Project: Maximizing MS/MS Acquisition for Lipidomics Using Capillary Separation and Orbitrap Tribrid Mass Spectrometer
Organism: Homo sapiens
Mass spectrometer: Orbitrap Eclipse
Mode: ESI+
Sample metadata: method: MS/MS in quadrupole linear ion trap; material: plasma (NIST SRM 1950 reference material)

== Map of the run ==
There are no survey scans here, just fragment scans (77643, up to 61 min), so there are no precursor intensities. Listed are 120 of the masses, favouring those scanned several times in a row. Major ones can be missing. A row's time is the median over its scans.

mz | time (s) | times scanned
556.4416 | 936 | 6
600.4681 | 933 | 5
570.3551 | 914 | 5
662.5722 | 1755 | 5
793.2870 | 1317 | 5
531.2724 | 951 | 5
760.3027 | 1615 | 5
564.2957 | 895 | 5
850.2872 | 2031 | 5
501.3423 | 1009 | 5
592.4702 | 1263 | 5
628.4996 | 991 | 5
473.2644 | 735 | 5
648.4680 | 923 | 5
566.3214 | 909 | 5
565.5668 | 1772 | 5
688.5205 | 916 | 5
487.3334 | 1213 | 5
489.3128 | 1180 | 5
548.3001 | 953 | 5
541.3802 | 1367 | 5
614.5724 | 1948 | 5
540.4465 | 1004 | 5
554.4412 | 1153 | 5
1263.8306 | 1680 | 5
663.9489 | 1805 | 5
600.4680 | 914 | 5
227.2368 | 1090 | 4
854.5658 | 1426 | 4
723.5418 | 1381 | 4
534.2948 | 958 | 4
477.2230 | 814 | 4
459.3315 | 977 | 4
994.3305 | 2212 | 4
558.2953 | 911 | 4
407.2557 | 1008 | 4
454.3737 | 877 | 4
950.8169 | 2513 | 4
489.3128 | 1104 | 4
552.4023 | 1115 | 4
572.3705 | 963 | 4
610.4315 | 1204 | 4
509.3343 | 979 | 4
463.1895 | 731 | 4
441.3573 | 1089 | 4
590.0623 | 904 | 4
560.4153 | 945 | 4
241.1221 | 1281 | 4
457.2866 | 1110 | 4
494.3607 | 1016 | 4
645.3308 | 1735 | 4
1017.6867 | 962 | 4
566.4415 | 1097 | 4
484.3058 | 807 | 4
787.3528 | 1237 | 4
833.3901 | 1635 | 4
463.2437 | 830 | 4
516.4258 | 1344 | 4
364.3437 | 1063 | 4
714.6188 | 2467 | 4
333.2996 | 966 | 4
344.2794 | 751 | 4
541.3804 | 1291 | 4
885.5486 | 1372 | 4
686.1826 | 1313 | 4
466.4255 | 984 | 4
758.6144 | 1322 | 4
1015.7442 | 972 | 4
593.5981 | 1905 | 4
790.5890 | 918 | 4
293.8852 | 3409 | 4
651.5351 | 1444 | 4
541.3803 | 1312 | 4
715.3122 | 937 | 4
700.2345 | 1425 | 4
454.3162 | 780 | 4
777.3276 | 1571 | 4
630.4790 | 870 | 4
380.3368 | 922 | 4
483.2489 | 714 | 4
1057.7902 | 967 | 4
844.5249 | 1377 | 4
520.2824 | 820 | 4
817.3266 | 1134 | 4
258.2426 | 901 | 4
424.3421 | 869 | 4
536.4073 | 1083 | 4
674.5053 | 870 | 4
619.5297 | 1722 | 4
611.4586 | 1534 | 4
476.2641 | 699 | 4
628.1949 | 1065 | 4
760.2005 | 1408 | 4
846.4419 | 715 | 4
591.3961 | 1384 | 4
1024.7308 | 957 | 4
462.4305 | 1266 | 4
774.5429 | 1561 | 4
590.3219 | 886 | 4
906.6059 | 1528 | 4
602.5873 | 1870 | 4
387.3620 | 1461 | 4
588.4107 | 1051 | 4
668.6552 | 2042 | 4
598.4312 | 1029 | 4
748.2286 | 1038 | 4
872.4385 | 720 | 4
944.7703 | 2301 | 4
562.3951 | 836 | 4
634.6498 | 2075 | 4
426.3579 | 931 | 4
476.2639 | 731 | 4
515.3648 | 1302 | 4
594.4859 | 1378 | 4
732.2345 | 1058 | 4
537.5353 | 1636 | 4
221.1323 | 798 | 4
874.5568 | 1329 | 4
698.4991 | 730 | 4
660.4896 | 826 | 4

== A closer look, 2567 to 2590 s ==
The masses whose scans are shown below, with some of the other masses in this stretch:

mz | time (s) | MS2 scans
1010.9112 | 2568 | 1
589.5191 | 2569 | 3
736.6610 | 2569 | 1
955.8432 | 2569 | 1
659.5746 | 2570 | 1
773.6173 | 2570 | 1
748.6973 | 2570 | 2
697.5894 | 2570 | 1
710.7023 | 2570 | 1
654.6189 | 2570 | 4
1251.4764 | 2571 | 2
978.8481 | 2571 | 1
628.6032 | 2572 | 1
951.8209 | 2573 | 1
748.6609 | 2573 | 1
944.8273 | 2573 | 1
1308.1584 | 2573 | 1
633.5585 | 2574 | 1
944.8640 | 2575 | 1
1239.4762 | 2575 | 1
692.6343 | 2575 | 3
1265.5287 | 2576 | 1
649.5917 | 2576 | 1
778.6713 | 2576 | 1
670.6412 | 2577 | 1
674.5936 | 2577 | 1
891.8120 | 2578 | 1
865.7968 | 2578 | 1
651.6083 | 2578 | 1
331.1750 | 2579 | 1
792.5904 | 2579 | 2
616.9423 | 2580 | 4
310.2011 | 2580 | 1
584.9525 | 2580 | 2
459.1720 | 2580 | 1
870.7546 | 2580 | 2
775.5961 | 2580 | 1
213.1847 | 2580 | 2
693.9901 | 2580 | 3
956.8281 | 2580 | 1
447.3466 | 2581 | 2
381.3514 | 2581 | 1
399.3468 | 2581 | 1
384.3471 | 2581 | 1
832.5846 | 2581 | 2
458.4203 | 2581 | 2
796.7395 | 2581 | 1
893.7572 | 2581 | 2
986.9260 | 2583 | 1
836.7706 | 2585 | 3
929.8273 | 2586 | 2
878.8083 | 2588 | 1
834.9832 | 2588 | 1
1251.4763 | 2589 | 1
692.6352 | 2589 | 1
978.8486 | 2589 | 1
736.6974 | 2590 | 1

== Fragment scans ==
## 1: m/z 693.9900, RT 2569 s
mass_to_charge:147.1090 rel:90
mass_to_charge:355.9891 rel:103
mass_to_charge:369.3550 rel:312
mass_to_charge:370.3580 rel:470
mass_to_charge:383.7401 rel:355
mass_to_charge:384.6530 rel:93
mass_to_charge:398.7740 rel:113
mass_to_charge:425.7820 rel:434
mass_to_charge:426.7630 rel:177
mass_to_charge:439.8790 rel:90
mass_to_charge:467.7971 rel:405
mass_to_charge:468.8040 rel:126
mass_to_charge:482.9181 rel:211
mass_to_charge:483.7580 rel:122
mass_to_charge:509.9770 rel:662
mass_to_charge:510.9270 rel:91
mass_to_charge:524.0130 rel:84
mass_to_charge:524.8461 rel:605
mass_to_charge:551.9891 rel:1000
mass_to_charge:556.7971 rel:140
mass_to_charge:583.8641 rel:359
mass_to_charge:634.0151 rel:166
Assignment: Likely inorganic or metal-containing ion. Estimated probability 0.65.

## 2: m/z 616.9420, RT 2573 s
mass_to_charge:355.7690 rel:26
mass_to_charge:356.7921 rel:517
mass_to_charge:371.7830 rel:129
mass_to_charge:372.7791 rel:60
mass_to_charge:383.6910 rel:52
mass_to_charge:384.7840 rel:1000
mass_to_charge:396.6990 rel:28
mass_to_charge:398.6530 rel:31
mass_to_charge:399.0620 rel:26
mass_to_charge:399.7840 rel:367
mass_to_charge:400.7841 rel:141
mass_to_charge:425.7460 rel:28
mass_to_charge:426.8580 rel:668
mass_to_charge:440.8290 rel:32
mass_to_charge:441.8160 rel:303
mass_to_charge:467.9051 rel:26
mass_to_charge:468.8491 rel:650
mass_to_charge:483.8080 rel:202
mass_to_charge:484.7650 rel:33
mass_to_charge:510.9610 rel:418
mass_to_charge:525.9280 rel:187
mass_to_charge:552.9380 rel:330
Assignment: Likely inorganic or metal-containing ion. Estimated probability 0.65.

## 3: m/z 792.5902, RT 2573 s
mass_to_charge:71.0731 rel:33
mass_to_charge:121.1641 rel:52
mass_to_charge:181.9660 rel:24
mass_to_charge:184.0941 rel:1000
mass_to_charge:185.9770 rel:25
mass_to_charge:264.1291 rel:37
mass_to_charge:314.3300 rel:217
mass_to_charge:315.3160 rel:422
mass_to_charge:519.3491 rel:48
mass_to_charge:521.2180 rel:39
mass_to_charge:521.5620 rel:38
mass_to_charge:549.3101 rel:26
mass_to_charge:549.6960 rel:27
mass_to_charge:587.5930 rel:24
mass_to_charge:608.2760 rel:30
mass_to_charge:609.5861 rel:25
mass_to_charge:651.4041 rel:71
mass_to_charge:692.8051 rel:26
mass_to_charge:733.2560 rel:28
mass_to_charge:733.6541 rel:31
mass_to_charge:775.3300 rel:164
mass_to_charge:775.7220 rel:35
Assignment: Best ion formula, uncertain: C46H83NO7P+.

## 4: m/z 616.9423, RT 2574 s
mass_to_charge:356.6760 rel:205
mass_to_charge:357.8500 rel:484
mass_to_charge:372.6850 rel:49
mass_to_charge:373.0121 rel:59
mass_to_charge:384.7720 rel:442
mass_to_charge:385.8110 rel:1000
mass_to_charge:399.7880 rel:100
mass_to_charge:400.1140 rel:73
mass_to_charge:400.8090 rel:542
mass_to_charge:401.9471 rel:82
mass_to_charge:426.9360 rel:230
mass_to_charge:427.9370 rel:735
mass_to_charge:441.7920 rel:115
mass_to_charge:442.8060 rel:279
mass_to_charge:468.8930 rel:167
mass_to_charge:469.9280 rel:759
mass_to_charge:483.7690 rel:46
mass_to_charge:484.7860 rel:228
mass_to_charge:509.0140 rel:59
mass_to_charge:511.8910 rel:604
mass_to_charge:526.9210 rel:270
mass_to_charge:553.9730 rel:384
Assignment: Likely inorganic or metal-containing ion. Estimated probability 0.65.

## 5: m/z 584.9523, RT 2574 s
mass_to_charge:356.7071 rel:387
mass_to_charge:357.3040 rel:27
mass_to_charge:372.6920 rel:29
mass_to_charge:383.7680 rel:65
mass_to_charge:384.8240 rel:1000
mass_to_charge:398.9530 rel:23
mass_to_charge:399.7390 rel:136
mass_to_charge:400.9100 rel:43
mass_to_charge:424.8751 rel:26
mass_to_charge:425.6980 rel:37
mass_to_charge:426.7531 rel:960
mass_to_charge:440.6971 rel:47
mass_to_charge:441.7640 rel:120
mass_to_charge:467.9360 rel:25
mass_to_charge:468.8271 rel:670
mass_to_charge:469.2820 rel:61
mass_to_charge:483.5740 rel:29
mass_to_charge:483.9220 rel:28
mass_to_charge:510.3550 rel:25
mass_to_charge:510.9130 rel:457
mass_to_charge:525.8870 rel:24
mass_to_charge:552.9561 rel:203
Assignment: Likely inorganic or metal-containing ion. Estimated probability 0.65.

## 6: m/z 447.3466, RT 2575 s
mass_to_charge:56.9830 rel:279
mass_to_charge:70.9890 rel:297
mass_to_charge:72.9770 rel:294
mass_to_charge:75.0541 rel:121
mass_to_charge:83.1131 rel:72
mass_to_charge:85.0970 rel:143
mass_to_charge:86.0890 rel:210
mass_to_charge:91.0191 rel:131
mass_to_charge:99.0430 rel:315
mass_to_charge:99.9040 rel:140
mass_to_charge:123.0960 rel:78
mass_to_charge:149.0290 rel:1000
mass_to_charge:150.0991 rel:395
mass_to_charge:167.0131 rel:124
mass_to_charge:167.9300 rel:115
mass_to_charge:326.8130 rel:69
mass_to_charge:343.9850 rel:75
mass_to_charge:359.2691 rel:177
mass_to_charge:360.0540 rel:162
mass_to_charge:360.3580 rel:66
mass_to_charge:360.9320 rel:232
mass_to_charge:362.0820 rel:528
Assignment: Best ion formula, uncertain: C28H47O4+. Much of the strong signal is not assigned to this ion.

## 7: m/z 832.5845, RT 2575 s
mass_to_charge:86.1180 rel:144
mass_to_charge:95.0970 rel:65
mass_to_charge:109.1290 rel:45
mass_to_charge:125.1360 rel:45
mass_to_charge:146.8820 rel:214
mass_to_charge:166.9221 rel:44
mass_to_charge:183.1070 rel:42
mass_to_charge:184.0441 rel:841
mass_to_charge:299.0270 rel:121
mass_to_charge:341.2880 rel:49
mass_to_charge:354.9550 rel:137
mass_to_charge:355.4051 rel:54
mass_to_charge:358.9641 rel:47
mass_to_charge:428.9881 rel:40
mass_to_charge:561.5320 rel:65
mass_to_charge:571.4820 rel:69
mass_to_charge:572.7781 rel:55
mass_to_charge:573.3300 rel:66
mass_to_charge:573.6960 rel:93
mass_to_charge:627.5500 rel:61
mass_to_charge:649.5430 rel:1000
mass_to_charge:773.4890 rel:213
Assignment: Best ion formula, uncertain: C48H83NO8P+.

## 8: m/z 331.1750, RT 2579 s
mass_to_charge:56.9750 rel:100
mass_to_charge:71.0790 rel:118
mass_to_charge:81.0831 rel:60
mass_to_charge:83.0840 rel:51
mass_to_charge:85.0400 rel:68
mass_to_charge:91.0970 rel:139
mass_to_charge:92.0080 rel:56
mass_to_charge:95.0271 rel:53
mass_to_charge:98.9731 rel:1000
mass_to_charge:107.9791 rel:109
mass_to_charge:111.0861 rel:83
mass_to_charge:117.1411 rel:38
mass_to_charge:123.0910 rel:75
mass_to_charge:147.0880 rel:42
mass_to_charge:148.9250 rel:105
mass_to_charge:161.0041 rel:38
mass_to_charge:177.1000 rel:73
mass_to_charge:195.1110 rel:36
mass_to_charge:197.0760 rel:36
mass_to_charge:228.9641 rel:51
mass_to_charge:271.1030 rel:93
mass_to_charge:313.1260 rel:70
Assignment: Not annotated.

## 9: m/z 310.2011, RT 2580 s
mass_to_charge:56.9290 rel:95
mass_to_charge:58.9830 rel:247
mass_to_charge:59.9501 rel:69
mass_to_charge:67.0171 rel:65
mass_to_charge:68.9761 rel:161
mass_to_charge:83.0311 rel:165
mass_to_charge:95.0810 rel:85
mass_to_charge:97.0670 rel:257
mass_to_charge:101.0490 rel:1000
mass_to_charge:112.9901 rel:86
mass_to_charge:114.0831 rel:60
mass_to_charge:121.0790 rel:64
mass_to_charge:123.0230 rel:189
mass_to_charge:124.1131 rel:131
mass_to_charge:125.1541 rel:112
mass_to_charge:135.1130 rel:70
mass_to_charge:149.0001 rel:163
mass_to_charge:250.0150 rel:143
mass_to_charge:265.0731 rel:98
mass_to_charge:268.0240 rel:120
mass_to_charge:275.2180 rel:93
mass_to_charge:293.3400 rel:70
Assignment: Best ion formula, uncertain: C17H28NO4+. A better scan would help confirm this. Much of the strong signal is not assigned to this ion.

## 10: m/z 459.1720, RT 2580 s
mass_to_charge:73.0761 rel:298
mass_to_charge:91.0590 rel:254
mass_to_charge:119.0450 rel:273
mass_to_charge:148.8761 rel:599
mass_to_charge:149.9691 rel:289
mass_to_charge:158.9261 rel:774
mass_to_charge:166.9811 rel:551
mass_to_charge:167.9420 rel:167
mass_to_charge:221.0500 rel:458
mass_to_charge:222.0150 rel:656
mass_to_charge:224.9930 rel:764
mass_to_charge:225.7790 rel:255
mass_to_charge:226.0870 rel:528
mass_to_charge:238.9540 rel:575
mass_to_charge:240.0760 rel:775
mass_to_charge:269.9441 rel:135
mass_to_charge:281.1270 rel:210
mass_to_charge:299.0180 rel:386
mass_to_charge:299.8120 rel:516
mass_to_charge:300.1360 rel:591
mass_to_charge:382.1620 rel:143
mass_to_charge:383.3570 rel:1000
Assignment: Not annotated.

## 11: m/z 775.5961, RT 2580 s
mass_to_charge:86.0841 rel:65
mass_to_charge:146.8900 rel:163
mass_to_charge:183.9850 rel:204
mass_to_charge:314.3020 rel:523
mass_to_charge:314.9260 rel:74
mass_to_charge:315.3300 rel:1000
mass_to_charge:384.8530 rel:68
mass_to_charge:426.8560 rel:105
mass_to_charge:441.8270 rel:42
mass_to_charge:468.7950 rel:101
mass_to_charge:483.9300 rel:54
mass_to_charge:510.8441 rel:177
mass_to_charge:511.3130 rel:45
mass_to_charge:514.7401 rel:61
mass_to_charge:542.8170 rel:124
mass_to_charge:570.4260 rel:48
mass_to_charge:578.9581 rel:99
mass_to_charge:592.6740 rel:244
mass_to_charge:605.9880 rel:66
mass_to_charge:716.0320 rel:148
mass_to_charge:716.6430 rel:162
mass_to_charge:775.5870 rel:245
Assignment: Best ion formula, uncertain: C42H84N2O8P+. A better scan would help confirm this. Much of the strong signal is not assigned to this ion.

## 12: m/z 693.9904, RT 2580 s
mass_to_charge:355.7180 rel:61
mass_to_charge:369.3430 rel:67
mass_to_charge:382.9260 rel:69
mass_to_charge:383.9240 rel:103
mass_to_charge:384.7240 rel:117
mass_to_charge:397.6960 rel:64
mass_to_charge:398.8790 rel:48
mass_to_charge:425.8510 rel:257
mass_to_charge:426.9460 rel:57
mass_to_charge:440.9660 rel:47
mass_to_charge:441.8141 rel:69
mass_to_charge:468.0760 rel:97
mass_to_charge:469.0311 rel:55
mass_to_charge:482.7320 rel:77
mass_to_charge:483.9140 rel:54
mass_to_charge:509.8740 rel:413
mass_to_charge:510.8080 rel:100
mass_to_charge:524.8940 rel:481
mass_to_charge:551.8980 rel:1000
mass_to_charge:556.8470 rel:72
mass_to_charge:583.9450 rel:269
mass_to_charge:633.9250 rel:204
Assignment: Likely inorganic or metal-containing ion. Estimated probability 0.65.

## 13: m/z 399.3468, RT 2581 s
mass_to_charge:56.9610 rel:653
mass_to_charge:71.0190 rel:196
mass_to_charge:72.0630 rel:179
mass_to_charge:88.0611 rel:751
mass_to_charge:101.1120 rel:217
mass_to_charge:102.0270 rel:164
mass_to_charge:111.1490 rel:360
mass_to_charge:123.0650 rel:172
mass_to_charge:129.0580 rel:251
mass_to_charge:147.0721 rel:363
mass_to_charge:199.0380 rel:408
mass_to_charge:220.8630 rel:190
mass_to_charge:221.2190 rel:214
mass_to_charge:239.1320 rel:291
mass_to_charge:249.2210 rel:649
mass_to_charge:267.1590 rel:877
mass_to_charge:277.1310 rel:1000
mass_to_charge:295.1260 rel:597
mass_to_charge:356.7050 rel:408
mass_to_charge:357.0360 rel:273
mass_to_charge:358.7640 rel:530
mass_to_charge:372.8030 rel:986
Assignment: Best ion formula, uncertain: C24H47O4+. Much of the strong signal is not assigned to this ion.

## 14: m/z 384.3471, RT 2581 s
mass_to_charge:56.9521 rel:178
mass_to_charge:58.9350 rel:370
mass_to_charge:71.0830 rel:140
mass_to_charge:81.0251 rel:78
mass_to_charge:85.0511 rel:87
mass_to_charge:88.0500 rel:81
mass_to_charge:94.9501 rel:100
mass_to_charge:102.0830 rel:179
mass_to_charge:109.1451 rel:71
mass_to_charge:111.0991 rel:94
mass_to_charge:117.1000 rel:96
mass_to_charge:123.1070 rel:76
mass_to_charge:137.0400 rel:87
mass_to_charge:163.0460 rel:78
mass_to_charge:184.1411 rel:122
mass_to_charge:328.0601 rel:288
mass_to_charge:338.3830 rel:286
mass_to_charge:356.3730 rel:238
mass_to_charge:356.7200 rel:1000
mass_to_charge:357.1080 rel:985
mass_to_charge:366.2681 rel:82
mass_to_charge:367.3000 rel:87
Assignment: Best ion formula, uncertain: C23H46NO3+. Much of the strong signal is not assigned to this ion.

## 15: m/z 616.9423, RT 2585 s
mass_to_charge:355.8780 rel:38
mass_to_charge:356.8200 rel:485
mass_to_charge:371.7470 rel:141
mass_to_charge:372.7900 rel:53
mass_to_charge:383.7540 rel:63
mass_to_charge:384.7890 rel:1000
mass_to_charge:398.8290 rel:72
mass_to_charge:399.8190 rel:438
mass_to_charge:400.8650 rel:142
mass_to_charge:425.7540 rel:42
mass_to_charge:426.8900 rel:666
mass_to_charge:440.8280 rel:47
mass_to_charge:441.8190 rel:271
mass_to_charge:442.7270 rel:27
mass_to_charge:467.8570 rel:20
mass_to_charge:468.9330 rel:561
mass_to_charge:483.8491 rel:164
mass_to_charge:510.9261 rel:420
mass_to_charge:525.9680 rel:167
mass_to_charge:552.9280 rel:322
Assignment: Likely inorganic or metal-containing ion. Estimated probability 0.65.

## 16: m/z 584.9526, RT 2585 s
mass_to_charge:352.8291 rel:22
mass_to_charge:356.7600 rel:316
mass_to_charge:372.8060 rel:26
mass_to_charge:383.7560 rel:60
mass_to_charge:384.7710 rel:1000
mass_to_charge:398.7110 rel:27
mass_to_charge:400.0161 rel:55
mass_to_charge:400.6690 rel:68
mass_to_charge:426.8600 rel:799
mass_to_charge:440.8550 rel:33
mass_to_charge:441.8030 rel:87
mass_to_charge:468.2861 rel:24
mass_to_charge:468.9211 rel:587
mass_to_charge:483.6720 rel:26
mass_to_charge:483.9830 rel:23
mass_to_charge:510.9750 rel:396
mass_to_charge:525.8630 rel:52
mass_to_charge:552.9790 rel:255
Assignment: Likely inorganic or metal-containing ion. Estimated probability 0.65.

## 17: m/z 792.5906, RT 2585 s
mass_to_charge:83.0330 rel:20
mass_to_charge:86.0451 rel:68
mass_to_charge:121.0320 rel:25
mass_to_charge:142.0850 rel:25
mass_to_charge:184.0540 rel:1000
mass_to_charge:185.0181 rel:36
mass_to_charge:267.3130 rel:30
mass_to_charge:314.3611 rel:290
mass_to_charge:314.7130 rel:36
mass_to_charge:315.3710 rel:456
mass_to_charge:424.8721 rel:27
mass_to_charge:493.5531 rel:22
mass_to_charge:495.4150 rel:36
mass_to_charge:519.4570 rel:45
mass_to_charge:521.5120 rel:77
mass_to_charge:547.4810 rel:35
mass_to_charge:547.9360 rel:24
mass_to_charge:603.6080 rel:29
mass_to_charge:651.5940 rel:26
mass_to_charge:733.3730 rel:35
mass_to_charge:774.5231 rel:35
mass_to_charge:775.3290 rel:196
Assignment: Best ion formula, uncertain: C46H83NO7P+. Much of the strong signal is not assigned to this ion.

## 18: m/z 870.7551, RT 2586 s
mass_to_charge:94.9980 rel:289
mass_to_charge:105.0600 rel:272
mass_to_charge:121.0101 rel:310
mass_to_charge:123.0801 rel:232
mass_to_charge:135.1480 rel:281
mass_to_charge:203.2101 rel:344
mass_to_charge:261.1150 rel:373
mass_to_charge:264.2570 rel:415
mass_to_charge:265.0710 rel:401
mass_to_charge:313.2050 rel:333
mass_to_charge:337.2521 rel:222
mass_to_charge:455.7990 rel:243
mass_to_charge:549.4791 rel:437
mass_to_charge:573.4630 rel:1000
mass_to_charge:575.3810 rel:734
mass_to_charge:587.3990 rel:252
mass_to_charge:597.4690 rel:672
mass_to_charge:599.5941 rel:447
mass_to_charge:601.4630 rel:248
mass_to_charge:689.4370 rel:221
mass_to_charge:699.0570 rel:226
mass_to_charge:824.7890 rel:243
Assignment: Best ion formula, uncertain: C55H100NO6+. Much of the strong signal is not assigned to this ion.

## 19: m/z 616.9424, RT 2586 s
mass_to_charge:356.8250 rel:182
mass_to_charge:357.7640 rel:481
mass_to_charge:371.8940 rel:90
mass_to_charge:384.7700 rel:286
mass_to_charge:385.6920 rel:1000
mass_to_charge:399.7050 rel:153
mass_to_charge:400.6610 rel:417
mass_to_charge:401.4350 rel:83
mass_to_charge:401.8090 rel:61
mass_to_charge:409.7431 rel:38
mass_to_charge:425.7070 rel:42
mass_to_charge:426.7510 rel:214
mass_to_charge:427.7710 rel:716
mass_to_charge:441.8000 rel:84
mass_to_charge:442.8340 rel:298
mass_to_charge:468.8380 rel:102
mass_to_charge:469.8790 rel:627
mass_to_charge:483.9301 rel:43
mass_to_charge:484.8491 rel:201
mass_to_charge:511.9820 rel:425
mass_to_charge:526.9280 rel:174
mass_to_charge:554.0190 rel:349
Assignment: Likely inorganic or metal-containing ion. Estimated probability 0.65.

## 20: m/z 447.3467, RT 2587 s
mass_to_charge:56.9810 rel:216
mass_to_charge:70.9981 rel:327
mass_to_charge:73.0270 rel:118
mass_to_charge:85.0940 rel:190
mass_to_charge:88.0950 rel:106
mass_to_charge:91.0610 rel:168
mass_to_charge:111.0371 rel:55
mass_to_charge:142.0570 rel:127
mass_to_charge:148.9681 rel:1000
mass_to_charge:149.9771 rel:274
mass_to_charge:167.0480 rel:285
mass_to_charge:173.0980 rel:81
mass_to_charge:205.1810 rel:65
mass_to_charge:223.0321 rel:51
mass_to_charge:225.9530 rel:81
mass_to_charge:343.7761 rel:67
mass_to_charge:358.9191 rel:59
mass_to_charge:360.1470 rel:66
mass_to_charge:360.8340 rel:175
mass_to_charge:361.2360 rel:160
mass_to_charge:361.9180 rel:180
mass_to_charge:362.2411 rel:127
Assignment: Best ion formula, uncertain: C28H47O4+. Much of the strong signal is not assigned to this ion.

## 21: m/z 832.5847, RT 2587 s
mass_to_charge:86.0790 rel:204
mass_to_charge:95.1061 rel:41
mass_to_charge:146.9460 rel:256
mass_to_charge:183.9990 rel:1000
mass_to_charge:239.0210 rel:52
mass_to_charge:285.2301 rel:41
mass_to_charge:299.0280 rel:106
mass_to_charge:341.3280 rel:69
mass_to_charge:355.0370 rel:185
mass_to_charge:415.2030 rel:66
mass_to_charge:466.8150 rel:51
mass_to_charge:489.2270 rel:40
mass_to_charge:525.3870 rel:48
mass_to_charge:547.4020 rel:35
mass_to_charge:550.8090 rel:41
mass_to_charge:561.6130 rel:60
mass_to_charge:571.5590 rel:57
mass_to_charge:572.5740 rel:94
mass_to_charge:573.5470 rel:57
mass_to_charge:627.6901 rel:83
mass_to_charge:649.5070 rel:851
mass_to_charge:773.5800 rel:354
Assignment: Likely the lipid PC 40:7 (C48H82NO8P, [M+H]+). A better scan would help confirm this. Estimated probability 0.75.
Peak assignments:
  m/z 183.9990 C3H7NO6P+
  m/z 572.5740 C39H74NO+
  m/z 773.5800 C47H82O6P+

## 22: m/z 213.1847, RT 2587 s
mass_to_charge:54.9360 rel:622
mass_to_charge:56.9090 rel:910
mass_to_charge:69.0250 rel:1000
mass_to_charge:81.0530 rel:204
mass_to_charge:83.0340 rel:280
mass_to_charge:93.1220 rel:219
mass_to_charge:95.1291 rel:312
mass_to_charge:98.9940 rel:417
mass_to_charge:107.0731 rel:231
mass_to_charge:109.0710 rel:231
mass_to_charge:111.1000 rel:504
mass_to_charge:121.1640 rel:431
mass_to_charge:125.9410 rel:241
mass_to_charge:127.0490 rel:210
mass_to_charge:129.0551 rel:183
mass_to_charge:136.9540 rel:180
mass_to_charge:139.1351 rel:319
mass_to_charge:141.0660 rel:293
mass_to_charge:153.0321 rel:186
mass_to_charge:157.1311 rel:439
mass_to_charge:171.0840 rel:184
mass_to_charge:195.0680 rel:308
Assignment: Best ion formula, uncertain: C13H25O2+. Much of the strong signal is not assigned to this ion.

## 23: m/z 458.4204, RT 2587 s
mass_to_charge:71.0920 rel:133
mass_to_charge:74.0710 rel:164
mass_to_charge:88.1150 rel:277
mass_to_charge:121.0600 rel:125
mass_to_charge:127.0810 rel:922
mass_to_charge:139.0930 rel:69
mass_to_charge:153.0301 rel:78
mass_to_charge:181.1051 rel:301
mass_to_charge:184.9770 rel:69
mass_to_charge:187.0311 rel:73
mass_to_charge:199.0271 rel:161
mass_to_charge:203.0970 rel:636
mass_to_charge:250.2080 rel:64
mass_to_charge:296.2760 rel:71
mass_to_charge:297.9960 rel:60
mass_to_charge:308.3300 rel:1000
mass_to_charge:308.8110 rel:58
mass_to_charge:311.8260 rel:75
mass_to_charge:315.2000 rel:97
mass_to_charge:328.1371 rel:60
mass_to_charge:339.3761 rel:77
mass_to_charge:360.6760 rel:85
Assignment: Best ion formula, uncertain: C27H56NO4+. Much of the strong signal is not assigned to this ion.

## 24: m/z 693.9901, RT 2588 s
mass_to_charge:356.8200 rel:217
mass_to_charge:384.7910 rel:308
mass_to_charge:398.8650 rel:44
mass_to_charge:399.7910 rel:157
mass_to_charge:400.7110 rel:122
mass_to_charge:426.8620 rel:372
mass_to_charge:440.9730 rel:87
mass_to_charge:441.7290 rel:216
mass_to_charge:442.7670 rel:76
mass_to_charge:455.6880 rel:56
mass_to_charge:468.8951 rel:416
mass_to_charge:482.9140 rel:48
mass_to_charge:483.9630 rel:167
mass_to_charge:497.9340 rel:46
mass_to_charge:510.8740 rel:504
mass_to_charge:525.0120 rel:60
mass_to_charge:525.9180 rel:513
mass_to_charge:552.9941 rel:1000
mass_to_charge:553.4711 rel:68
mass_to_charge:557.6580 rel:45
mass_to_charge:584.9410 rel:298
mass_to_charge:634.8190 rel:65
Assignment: Likely inorganic or metal-containing ion. Estimated probability 0.65.

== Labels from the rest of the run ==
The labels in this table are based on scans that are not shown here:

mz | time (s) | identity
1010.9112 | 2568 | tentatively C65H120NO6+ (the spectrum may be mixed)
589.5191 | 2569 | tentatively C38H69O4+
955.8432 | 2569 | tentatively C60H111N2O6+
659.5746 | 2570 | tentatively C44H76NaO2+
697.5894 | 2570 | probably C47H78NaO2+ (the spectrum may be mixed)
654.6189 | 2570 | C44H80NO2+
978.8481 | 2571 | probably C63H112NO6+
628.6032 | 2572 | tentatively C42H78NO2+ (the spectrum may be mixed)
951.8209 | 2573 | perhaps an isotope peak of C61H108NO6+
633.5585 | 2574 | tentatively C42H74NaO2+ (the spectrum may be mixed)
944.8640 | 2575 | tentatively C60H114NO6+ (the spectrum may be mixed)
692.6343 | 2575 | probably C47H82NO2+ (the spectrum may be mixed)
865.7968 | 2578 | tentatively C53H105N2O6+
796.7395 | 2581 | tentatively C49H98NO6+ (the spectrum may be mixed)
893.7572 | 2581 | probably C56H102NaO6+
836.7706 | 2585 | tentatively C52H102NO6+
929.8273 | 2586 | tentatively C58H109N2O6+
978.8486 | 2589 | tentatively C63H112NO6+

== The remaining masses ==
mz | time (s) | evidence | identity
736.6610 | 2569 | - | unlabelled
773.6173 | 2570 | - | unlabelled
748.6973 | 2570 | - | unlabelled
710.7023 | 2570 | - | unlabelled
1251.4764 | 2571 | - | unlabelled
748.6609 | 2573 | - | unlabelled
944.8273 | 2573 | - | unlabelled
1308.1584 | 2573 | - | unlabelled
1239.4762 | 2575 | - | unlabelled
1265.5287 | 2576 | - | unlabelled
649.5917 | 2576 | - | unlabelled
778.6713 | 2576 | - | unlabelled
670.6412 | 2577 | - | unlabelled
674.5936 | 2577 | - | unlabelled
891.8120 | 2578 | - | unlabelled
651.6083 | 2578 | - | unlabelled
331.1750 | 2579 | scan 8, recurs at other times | unlabelled (perhaps background, or a peak's tail)
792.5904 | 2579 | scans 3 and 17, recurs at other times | tentatively C46H83NO7P+ (perhaps background, or a peak's tail)
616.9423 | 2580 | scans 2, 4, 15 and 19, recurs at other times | probably an inorganic or metal-containing ion (perhaps background, or a peak's tail)
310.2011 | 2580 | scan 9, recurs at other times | tentatively C17H28NO4+ (the spectrum may be mixed) (perhaps background, or a peak's tail)
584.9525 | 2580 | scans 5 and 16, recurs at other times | probably an inorganic or metal-containing ion (perhaps background, or a peak's tail)
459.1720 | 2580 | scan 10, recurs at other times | unlabelled (perhaps background, or a peak's tail)
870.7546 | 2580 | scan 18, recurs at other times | tentatively C55H100NO6+ (the spectrum may be mixed) (perhaps background, or a peak's tail)
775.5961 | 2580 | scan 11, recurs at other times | tentatively C42H84N2O8P+ (the spectrum may be mixed) (perhaps background, or a peak's tail)
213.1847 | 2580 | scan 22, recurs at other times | tentatively C13H25O2+ (the spectrum may be mixed) (perhaps background, or a peak's tail)
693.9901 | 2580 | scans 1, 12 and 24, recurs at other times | probably an inorganic or metal-containing ion (perhaps background, or a peak's tail)
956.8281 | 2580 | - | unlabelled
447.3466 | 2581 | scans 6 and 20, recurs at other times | tentatively C28H47O4+ (the spectrum may be mixed) (perhaps background, or a peak's tail)
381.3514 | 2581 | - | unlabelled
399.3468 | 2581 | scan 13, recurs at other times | tentatively C24H47O4+ (the spectrum may be mixed) (perhaps background, or a peak's tail)
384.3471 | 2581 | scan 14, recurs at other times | tentatively C23H46NO3+ (the spectrum may be mixed) (perhaps background, or a peak's tail)
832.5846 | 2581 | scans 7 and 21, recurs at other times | likely PC 40:7, C48H82NO8P [M+H]+ (perhaps background, or a peak's tail)
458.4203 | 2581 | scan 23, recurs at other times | tentatively C27H56NO4+ (the spectrum may be mixed) (perhaps background, or a peak's tail)
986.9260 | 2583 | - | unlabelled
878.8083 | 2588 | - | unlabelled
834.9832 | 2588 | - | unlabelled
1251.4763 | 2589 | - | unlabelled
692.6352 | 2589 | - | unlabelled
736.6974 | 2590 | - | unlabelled